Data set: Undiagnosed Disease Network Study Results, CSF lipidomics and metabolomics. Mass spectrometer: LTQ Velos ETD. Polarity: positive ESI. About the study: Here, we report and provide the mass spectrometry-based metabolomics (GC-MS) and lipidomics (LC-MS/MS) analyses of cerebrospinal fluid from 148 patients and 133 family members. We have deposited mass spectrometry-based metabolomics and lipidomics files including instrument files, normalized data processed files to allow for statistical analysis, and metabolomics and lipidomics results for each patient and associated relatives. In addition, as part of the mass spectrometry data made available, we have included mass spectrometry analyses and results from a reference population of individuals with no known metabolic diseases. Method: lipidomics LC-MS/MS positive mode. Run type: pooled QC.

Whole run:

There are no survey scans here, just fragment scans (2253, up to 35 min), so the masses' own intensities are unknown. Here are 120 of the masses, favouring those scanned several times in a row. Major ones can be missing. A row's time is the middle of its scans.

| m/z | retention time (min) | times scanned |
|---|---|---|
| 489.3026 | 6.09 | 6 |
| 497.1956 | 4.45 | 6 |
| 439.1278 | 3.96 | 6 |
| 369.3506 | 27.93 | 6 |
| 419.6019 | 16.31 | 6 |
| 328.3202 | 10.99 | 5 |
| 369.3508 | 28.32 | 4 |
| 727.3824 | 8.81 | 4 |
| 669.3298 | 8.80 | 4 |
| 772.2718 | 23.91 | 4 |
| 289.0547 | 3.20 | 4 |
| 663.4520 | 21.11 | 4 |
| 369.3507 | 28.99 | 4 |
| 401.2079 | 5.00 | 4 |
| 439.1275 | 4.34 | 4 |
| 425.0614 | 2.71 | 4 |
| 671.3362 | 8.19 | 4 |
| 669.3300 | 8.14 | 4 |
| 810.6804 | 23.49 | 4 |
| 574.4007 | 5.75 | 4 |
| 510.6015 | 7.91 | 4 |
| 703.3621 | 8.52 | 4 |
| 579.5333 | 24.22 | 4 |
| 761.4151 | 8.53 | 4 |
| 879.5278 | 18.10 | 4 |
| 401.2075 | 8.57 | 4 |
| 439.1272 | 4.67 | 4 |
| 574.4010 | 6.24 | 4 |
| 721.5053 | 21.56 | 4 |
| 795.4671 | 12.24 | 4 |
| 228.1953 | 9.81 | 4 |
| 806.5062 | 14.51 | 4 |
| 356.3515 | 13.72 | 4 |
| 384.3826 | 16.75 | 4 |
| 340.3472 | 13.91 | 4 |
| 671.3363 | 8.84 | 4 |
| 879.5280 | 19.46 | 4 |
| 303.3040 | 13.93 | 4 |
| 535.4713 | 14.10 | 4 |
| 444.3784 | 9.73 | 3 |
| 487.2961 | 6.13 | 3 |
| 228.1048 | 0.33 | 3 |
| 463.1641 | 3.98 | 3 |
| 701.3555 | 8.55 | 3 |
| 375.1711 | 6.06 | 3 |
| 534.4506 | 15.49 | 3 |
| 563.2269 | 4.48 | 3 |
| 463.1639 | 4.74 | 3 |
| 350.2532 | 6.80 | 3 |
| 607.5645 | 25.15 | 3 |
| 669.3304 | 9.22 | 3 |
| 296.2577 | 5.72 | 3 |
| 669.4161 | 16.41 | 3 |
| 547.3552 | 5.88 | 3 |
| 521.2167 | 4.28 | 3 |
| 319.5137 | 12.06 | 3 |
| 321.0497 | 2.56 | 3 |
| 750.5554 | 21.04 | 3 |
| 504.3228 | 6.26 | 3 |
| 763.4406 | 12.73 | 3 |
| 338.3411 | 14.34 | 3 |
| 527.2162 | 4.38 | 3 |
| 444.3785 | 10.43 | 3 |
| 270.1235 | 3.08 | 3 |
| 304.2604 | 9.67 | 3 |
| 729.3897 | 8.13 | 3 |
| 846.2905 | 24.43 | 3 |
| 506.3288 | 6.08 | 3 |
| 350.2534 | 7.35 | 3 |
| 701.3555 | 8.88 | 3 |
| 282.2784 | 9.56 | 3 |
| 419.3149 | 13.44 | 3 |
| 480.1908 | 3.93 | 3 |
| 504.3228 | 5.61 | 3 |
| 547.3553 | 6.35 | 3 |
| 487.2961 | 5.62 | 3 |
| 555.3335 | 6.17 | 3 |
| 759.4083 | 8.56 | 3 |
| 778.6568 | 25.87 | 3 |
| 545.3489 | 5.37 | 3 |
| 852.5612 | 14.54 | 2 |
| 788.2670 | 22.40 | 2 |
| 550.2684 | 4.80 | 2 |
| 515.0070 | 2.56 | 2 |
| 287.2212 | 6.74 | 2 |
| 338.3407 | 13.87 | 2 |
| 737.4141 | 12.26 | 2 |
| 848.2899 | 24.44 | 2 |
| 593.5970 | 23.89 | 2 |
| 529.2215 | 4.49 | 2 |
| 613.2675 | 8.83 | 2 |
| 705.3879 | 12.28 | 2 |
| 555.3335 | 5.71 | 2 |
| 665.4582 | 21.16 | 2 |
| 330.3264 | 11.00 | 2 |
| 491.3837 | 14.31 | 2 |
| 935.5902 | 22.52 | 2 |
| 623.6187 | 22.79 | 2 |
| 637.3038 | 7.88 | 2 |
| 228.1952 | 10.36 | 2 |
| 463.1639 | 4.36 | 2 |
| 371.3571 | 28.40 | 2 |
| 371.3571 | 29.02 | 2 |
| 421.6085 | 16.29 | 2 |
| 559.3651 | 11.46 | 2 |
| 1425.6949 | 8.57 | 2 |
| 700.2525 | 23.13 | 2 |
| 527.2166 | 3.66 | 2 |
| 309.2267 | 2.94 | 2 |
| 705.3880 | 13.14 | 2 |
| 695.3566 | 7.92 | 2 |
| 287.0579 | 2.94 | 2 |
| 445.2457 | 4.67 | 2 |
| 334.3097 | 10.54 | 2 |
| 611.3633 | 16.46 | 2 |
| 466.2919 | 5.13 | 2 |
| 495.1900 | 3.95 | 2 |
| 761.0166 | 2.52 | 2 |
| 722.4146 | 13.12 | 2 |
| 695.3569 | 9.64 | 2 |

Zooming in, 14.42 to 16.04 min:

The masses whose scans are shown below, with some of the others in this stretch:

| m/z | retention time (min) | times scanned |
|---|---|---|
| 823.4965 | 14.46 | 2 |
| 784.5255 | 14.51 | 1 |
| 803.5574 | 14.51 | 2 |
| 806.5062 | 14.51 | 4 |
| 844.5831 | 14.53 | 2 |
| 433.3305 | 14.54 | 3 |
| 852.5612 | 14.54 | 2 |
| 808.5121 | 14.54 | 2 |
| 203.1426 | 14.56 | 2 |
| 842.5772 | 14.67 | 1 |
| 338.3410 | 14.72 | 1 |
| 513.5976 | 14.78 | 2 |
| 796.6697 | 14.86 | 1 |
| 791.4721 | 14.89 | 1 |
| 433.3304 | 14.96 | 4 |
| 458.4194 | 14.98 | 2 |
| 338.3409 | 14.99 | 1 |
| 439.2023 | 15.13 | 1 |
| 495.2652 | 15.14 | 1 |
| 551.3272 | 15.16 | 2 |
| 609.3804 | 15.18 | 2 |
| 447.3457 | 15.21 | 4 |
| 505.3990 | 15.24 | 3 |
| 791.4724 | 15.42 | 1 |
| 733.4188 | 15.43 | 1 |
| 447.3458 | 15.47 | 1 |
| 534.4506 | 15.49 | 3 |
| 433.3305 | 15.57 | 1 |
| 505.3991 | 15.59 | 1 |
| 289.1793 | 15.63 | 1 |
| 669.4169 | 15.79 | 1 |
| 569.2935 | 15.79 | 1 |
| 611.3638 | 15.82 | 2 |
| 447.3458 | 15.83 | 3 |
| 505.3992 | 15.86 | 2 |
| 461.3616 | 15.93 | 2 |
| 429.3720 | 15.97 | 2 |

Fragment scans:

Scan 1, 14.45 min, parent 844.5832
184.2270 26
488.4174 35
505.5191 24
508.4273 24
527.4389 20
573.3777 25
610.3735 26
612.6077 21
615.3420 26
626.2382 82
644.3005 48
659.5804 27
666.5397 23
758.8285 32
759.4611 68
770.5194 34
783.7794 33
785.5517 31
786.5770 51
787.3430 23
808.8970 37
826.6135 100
Tentative composition C49H83NO8P+. A better scan would help confirm this.

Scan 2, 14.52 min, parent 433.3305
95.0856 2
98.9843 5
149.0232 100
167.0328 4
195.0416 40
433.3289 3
Tentative composition C27H45O4+.
Annotated peaks:
- 149.0232 C8H5O3+
- 433.3289 C27H45O4+ (precursor)

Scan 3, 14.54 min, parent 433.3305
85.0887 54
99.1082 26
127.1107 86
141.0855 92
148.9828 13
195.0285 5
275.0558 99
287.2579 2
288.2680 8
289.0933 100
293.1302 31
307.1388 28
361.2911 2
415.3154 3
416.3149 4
Tentative composition C27H45O4+. A better scan would help confirm this. Some main peaks are unassigned, so the spectrum may be mixed.

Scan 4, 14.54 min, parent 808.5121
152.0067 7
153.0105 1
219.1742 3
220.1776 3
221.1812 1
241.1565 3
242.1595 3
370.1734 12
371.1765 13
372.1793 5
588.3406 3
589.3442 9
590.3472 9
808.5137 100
Tentative composition C48H69N3NaO6+. The selected precursor is its M+2 isotope peak.

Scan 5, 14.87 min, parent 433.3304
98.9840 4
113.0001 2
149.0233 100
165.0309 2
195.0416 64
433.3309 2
Tentative composition C27H45O4+. Class: Benzene and substituted derivatives.
Annotated peaks:
- 149.0233 C8H5O3+
- 433.3309 C27H45O4+ (precursor)

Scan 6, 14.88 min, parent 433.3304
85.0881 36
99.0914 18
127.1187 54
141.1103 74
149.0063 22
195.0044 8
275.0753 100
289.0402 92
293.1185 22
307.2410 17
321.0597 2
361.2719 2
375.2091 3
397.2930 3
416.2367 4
Tentative composition C27H45O4+. A better scan would help confirm this. Some main peaks are unassigned, so the spectrum may be mixed.

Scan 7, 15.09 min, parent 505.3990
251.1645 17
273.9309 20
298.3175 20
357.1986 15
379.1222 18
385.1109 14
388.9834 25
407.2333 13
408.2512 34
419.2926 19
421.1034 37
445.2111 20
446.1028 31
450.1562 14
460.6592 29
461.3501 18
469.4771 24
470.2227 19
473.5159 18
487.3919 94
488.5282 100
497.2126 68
Tentative composition C30H53N2O4+. A better scan would help confirm this. Some main peaks are unassigned, so the spectrum may be mixed.

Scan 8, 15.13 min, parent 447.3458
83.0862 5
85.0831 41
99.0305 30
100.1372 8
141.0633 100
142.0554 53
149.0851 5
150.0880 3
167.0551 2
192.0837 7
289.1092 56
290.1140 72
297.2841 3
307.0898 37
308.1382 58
The ion is C28H47O4+. A better scan would help confirm this. Some main peaks are unassigned, so the spectrum may be mixed.

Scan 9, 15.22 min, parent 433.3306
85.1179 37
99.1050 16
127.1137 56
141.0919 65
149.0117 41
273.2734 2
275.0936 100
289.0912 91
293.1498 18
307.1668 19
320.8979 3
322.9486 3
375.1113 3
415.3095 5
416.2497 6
Tentative composition C27H45O4+. A better scan would help confirm this. Some main peaks are unassigned, so the spectrum may be mixed.

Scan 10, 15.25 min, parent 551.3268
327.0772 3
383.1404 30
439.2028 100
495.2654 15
Tentatively bis(2,4-ditert-butylphenyl) phenyl phosphate, CC(C)(C)c1ccc(OP(=O)(Oc2ccccc2)Oc2ccc(C(C)(C)C)cc2C(C)(C)C)c(C(C)(C)C)c1 (C34H47O4P, [M+H]+).
Annotated peaks:
- 383.1404 C22H24O4P+ (loss of C12H24)
- 439.2028 C26H32O4P+ (loss of C8H16)
- 495.2654 C30H40O4P+ (loss of C4H8)
Chance of each structure for C34H47O4P [M+H]+:
- 0.55 bis(2,4-ditert-butylphenyl) phenyl phosphate, CC(C)(C)c1ccc(OP(=O)(Oc2ccccc2)Oc2ccc(C(C)(C)C)cc2C(C)(C)C)c(C(C)(C)C)c1
- 0.45 none of these

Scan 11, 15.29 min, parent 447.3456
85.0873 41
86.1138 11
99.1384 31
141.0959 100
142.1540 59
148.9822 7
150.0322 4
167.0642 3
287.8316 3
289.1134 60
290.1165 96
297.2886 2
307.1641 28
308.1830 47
Tentative composition C28H47O4+. A better scan would help confirm this. Some main peaks are unassigned, so the spectrum may be mixed.

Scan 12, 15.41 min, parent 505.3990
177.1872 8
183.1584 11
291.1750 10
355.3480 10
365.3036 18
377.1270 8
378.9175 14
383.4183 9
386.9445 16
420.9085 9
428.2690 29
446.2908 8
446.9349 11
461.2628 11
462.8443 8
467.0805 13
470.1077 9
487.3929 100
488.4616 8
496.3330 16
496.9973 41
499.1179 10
Tentative composition C30H53N2O4+. A better scan would help confirm this.

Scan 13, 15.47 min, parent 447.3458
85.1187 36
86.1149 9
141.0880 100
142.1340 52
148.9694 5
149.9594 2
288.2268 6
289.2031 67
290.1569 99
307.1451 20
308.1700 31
Tentative composition C28H47O4+. A better scan would help confirm this. Some main peaks are unassigned, so the spectrum may be mixed.

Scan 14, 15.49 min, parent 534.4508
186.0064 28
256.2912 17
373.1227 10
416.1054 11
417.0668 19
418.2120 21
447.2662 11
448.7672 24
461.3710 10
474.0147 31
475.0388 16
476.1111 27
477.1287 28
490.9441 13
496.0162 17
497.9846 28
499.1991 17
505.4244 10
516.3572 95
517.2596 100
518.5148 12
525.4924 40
Tentative composition C33H60NO4+. A better scan would help confirm this. Some main peaks are unassigned, so the spectrum may be mixed.

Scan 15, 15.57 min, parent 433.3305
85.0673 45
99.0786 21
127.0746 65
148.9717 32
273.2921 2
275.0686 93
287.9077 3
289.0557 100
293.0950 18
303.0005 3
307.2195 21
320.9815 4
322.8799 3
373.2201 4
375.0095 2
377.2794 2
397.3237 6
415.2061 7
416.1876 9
Tentative composition C27H45O4+. A better scan would help confirm this. Some main peaks are unassigned, so the spectrum may be mixed.

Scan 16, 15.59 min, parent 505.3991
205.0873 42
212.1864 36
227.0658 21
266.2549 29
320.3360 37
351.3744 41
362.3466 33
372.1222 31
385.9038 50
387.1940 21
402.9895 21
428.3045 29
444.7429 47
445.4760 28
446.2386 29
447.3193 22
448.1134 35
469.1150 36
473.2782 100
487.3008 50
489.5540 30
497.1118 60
Tentative composition C30H53N2O4+. A better scan would help confirm this. Some main peaks are unassigned, so the spectrum may be mixed.

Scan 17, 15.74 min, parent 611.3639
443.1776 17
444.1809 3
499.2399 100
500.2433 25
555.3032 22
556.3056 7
Tentative composition C40H52O3P+. Class: Benzene and substituted derivatives.
Annotated peaks:
- 443.1776 C28H28O3P+ (loss of C12H24)
- 499.2399 C32H36O3P+ (loss of C8H16)
- 555.3032 C36H44O3P+ (loss of C4H8)
Chance of each structure for C40H51O3P [M+H]+:
- 0.10 CC(C)(C)c1ccc(OP(Oc2ccc(-c3ccccc3)cc2)Oc2ccc(C(C)(C)C)cc2C(C)(C)C)c(C(C)(C)C)c1 (in silico)
- 0.90 none of these

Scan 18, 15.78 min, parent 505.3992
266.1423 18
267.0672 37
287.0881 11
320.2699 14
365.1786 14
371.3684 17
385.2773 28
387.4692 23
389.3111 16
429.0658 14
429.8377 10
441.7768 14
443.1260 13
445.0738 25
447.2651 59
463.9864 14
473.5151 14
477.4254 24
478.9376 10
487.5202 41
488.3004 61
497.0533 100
Tentative composition C30H53N2O4+. A better scan would help confirm this. Some main peaks are unassigned, so the spectrum may be mixed.

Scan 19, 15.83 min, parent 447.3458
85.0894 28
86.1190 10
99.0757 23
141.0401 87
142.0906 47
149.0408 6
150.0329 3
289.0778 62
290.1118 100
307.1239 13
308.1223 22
Tentative composition C28H47O4+. A better scan would help confirm this. Some main peaks are unassigned, so the spectrum may be mixed.

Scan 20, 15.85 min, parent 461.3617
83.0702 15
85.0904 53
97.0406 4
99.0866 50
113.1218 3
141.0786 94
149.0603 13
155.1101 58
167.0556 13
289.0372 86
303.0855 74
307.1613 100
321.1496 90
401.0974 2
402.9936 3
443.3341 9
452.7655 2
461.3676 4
Tentative composition C29H49O4+. A better scan would help confirm this. Some main peaks are unassigned, so the spectrum may be mixed.

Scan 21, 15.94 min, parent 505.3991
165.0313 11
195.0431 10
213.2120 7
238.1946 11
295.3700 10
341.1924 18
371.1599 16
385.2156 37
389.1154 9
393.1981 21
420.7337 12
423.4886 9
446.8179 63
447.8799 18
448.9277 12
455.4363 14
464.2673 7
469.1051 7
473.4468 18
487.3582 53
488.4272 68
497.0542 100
Tentative composition C30H53N2O4+. A better scan would help confirm this. Some main peaks are unassigned, so the spectrum may be mixed.

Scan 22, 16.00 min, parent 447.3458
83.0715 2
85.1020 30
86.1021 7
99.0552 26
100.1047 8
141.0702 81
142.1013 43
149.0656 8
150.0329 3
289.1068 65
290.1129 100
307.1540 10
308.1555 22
Tentative composition C28H47O4+. A better scan would help confirm this. Some main peaks are unassigned, so the spectrum may be mixed.

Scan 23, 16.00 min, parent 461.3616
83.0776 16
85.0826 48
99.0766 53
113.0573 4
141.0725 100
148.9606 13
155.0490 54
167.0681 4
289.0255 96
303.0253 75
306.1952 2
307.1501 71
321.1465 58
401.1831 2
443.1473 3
The ion is C29H49O4+. A better scan would help confirm this. Some main peaks are unassigned, so the spectrum may be mixed.

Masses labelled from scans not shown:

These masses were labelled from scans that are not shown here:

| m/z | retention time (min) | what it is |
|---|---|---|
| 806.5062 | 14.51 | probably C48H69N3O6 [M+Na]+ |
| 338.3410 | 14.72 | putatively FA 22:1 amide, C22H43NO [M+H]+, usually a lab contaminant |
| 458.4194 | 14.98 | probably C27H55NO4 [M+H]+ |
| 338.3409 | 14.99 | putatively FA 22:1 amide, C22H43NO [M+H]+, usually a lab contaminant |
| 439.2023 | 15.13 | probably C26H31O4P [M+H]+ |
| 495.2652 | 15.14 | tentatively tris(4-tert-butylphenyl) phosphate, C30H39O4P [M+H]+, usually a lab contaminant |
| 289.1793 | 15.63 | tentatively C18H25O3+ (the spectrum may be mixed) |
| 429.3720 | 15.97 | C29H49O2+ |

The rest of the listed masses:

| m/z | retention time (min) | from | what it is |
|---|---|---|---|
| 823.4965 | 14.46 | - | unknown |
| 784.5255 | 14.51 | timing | probably [M+H]+ of the molecule that gives 806.5062 (C48H69N3O6) |
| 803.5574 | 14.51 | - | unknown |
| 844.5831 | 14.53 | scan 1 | tentatively C49H83NO8P+ |
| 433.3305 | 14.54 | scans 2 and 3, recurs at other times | tentatively C27H45O4+ (perhaps background, or a peak's tail) |
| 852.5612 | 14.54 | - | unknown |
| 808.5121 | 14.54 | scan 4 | perhaps an isotope peak of C48H69N3NaO6+ |
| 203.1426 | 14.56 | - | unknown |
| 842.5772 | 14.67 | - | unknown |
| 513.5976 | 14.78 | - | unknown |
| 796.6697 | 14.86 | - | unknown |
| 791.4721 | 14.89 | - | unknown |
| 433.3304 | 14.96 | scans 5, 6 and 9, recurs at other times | tentatively C27H45O4+ (perhaps background, or a peak's tail) |
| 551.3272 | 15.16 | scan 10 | tentatively bis(2,4-ditert-butylphenyl) phenyl phosphate, C34H47O4P [M+H]+, usually a lab contaminant |
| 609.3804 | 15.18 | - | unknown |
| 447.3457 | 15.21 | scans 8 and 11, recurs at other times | probably C28H47O4+ (the spectrum may be mixed) (perhaps background, or a peak's tail) |
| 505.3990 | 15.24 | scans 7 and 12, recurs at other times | tentatively C30H53N2O4+ (the spectrum may be mixed) (perhaps background, or a peak's tail) |
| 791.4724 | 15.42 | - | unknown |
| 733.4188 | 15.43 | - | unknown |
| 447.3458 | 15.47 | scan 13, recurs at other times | tentatively C28H47O4+ (the spectrum may be mixed) (perhaps background, or a peak's tail) |
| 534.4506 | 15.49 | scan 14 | tentatively C33H60NO4+ (the spectrum may be mixed) |
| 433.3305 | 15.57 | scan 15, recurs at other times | tentatively C27H45O4+ (the spectrum may be mixed) (perhaps background, or a peak's tail) |
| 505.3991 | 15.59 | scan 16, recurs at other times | tentatively C30H53N2O4+ (the spectrum may be mixed) (perhaps background, or a peak's tail) |
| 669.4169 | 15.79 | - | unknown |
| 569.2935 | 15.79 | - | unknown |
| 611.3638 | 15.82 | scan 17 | tentatively C40H52O3P+ |
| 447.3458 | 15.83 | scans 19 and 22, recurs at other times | tentatively C28H47O4+ (the spectrum may be mixed) (perhaps background, or a peak's tail) |
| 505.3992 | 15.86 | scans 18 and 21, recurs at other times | tentatively C30H53N2O4+ (the spectrum may be mixed) (perhaps background, or a peak's tail) |
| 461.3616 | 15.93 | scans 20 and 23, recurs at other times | tentatively C29H49O4+ (the spectrum may be mixed) (perhaps background, or a peak's tail) |

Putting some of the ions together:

- At 14.51 min, 2 masses probably come from one molecule, C48H69N3O6: 806.5062 [M+Na]+ and 784.5255 [M+H]+.